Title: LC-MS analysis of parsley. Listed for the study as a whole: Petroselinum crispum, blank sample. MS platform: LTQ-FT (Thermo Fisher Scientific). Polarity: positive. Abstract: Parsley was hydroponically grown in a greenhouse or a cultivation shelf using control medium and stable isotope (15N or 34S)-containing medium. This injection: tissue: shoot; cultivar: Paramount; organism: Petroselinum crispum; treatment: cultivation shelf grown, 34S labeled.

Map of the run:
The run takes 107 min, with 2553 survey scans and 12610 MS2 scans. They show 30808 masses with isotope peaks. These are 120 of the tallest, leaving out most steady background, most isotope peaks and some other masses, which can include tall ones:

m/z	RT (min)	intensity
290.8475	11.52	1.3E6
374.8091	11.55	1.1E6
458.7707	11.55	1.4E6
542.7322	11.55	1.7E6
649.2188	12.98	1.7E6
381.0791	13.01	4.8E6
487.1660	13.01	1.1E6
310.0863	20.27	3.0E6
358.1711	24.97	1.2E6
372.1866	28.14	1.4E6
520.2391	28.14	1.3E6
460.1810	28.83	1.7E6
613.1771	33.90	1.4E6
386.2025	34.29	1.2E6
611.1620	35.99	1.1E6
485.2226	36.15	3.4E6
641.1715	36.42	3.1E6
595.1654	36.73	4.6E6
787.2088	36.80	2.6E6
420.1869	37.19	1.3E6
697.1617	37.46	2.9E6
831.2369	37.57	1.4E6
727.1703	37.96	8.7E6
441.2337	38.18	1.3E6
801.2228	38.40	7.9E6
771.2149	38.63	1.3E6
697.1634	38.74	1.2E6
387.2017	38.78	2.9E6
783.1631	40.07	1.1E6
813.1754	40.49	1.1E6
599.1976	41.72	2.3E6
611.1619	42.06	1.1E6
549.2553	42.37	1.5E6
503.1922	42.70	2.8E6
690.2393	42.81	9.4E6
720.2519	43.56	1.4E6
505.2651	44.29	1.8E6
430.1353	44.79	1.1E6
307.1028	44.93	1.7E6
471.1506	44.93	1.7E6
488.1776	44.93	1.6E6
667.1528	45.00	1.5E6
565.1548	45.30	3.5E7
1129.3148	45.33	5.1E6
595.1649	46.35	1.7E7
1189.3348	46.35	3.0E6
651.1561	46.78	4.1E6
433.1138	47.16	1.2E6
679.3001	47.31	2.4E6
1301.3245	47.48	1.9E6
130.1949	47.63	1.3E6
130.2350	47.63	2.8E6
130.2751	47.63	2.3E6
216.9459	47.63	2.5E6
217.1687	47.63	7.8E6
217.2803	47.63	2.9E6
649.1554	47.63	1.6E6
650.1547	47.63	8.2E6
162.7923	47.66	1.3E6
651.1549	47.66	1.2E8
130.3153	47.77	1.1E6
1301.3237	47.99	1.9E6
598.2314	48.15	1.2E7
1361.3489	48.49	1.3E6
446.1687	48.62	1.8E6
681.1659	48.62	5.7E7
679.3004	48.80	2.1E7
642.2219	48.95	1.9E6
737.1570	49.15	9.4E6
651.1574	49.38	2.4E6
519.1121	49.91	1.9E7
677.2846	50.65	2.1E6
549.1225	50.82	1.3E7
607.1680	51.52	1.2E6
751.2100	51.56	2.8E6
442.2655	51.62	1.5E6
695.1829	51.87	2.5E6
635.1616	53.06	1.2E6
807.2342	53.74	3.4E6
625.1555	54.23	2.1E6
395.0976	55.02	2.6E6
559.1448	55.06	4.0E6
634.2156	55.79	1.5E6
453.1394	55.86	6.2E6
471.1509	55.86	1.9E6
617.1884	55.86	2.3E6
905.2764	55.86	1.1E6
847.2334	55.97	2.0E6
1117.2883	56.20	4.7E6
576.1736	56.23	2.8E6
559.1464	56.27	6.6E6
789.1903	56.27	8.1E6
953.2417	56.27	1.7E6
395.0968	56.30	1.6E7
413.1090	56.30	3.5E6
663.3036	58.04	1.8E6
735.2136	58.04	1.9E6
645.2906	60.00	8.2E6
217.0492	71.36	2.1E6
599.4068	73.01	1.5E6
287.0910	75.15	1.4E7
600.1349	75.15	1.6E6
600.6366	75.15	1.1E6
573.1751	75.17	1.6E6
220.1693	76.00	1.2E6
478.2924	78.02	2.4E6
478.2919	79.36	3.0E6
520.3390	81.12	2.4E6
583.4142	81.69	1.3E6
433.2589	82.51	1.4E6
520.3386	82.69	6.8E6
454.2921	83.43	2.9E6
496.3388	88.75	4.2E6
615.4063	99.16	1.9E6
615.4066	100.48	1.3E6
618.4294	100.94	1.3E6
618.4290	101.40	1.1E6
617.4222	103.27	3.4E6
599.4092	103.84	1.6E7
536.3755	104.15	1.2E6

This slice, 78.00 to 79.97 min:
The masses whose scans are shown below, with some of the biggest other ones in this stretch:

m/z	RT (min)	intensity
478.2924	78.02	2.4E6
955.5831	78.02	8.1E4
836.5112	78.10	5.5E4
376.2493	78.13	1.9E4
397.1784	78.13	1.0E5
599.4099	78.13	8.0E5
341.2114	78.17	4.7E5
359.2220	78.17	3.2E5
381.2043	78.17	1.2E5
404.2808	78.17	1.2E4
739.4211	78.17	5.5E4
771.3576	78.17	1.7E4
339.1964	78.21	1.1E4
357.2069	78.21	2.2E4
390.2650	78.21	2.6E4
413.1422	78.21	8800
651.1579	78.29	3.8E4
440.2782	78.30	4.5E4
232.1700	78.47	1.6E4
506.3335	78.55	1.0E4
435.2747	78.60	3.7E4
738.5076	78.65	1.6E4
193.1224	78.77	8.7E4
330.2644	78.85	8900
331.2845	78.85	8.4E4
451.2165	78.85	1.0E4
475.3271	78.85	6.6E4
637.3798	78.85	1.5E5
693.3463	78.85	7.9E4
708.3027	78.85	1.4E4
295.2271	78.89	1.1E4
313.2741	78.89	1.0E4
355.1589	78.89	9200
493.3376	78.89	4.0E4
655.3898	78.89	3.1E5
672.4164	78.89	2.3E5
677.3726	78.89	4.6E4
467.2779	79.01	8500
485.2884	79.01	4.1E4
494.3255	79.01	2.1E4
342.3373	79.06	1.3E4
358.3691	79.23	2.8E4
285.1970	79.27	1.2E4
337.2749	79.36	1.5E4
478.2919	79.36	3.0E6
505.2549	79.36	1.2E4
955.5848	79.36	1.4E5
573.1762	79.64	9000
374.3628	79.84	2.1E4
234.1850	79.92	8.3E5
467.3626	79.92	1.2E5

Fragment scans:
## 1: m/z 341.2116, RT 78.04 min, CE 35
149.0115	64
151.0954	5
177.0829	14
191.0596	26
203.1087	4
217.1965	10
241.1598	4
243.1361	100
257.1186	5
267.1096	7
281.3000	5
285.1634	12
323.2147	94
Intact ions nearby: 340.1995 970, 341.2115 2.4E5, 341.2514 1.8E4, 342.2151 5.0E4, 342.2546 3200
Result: Ion formula probably C22H29O3+. A better scan would help confirm this. Much of the strong signal is not assigned to this ion.

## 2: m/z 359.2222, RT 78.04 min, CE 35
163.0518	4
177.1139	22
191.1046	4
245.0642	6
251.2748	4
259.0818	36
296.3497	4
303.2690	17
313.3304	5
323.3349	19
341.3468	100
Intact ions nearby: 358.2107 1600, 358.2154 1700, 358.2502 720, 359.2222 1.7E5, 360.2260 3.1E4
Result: Ion formula probably C22H31O4+. Another ion of the same compound would help confirm this. Much of the strong signal is not assigned to this ion.

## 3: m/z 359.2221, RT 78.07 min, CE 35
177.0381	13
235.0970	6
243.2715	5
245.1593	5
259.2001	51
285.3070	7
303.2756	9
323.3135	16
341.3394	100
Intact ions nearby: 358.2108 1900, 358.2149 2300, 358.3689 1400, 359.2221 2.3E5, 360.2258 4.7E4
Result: Ion formula probably C22H31O4+. Another ion of the same compound would help confirm this. Much of the strong signal is not assigned to this ion.

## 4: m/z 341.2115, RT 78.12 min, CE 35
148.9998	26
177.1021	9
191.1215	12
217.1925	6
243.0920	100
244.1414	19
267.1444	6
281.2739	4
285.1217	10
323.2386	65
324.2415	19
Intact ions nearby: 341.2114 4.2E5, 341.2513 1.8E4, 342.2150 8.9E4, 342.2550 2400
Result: Ion formula probably C22H29O3+. A better scan would help confirm this. Much of the strong signal is not assigned to this ion.

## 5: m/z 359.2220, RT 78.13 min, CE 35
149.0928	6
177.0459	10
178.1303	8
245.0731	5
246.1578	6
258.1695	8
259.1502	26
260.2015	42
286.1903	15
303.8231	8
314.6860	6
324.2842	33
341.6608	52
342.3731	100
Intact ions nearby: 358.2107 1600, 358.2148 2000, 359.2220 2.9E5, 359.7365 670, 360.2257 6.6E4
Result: Ion formula probably C22H31O4+. Another ion of the same compound would help confirm this. Much of the strong signal is not assigned to this ion.

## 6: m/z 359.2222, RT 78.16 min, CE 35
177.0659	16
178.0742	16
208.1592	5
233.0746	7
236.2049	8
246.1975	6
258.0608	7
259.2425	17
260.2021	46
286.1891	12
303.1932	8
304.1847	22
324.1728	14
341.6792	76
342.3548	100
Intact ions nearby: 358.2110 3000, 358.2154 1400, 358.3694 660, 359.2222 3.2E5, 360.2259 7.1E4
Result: Ion formula probably C22H31O4+. Another ion of the same compound would help confirm this. Much of the strong signal is not assigned to this ion.

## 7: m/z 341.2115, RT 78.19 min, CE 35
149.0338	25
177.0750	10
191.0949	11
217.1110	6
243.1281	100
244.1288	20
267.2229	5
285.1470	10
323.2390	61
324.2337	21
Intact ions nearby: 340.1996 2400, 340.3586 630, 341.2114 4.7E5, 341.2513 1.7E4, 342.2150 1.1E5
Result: Ion formula probably C22H29O3+. A better scan would help confirm this. Much of the strong signal is not assigned to this ion.

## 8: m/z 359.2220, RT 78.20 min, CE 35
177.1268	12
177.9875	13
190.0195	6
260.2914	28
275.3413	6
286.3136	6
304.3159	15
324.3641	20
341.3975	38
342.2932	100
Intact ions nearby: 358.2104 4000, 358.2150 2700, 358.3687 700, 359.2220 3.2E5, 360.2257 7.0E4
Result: Ion formula probably C22H31O4+. Another ion of the same compound would help confirm this. Much of the strong signal is not assigned to this ion.

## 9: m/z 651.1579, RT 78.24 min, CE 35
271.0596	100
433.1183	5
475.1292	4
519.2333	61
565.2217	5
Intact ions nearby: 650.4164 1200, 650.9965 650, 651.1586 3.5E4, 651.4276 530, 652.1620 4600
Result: Composition C29H31O17+; not identified further. A better scan would help confirm this.
Peaks: 271.0596 C15H11O5+

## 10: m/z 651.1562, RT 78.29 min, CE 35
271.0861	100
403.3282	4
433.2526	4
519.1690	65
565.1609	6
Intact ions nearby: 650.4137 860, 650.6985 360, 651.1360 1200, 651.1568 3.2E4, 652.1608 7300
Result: Composition C29H31O17+; not identified further. A better scan would help confirm this. Much of the strong signal is not assigned to this ion.

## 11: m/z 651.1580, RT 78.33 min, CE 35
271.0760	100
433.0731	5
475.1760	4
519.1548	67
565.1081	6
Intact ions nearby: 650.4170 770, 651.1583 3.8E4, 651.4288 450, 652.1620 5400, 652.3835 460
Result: Composition C29H31O17+; not identified further. A better scan would help confirm this.
Peaks: 271.0760 C19H11O2+

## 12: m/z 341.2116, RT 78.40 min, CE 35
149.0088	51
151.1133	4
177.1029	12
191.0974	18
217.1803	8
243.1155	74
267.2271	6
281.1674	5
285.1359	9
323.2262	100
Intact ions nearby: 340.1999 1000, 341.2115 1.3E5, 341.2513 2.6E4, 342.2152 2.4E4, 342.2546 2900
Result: Ion formula probably C22H29O3+. Another ion of the same compound would help confirm this. Much of the strong signal is not assigned to this ion.

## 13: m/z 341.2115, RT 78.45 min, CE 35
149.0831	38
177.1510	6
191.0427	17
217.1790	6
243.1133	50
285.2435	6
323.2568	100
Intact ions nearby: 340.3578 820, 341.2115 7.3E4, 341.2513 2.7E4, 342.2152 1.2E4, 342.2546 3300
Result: Ion formula probably C22H29O3+. Another ion of the same compound would help confirm this. Much of the strong signal is not assigned to this ion.

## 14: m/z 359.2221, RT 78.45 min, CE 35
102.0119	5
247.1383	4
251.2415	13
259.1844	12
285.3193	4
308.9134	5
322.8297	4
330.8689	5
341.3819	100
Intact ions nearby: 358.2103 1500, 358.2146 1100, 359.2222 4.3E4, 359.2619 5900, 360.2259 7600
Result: Ion formula probably C22H31O4+. A better scan would help confirm this. Much of the strong signal is not assigned to this ion.

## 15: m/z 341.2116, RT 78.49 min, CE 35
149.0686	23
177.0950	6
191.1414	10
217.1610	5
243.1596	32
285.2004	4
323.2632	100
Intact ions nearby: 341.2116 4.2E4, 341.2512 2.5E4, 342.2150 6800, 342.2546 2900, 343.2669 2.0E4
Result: Ion formula probably C22H29O3+. Another ion of the same compound would help confirm this. Much of the strong signal is not assigned to this ion.

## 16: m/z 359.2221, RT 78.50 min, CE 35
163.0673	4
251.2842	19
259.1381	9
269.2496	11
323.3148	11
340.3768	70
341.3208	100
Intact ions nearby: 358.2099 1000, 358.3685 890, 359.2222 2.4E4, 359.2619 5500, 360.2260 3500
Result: Ion formula probably C22H31O4+. A better scan would help confirm this. Much of the strong signal is not assigned to this ion.

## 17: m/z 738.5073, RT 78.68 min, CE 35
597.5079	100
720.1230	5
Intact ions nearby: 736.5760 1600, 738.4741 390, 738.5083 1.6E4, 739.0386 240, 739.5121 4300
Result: Tentative formulas, best first: C41H73NO8P+ 0.64. Top candidate: [M+H]+ of C41H72NO8P.

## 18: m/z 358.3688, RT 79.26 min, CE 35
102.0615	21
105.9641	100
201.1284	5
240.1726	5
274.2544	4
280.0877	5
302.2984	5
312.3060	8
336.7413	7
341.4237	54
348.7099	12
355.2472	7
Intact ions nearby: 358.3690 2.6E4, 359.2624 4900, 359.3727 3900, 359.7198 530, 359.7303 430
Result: Ion formula probably C22H48NO2+. A better scan would help confirm this. Much of the strong signal is not assigned to this ion.

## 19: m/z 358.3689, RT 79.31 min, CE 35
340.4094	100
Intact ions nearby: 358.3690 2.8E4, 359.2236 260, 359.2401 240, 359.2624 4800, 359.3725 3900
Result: Composition C22H48NO2+; not identified further. A better scan would help confirm this. Much of the strong signal is not assigned to this ion.

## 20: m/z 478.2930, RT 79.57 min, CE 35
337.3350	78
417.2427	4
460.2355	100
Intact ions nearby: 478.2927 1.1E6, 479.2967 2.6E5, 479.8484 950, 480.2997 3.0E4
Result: Ion formula probably C23H45NO7P+. A better scan would help confirm this. Much of the strong signal is not assigned to this ion.

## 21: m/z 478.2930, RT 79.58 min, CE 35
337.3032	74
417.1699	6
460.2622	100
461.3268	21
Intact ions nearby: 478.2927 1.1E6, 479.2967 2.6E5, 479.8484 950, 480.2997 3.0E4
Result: Ion formula probably C23H45NO7P+. A better scan would help confirm this.

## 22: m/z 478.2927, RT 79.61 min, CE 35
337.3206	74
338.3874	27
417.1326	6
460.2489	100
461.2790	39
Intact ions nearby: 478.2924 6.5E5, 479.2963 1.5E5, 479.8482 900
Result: Ion formula probably C23H45NO7P+. A better scan would help confirm this. Much of the strong signal is not assigned to this ion.

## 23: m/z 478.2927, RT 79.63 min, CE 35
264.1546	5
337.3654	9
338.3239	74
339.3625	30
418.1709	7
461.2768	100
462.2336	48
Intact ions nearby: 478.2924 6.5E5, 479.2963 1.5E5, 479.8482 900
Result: Ion formula probably C23H45NO7P+. A better scan would help confirm this. Much of the strong signal is not assigned to this ion.

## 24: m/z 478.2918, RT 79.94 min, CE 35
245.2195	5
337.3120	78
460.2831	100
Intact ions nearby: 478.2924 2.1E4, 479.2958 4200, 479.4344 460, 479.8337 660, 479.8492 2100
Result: Tentatively the lipid LPE 18:2 (C23H44NO7P, [M+H]+). A better scan would help confirm this.
Peaks: 460.2831 C23H43NO6P+

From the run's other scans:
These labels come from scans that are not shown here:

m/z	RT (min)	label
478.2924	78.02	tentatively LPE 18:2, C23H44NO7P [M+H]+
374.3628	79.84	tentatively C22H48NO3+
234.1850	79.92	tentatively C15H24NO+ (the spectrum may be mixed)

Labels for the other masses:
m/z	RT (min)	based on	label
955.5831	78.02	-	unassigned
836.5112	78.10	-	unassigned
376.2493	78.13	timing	probably [M+NH4]+ of the molecule that gives 359.2220 (tentatively C22H30O4)
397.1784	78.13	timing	probably [M+K]+ of the molecule that gives 359.2220 (tentatively C22H30O4)
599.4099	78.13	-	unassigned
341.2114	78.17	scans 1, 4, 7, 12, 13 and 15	tentatively C22H29O3+ (the spectrum may be mixed)
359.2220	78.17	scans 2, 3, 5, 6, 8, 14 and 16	tentatively C22H31O4+ (the spectrum may be mixed), which with 381.2043, 376.2493, 397.1784 and 739.4211 fits [M+H]+ of C22H30O4
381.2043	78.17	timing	probably [M+Na]+ of the molecule that gives 359.2220 (tentatively C22H30O4)
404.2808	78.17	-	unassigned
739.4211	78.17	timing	probably [2M+Na]+ of the molecule that gives 359.2220 (tentatively C22H30O4)
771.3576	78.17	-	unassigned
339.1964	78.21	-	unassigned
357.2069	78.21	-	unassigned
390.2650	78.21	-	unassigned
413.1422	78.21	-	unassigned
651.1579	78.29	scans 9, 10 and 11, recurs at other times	probably C29H31O17+ (perhaps background, or a peak's tail)
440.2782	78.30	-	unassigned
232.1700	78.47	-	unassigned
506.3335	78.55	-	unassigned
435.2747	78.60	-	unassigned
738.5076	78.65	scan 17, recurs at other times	unassigned (perhaps background, or a peak's tail)
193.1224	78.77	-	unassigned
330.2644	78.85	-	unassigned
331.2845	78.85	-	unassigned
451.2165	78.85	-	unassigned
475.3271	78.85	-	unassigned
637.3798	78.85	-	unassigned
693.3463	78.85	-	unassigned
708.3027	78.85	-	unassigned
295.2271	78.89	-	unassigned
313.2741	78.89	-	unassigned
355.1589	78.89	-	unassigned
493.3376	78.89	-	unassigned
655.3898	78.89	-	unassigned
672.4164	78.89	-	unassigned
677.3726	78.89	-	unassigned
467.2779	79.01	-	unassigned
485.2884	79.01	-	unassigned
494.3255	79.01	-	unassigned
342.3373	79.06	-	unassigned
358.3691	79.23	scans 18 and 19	tentatively C22H48NO2+ (the spectrum may be mixed)
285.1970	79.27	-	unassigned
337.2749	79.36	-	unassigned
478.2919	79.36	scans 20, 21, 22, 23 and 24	tentatively LPE 18:2, C23H44NO7P [M+H]+
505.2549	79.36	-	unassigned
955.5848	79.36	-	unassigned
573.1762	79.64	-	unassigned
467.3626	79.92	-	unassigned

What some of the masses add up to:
- At 78.17 min, 5 masses probably come from one molecule, C22H30O4: 359.2220 [M+H]+, 381.2043 [M+Na]+, 376.2493 [M+NH4]+, 397.1784 [M+K]+ and 739.4211 [2M+Na]+.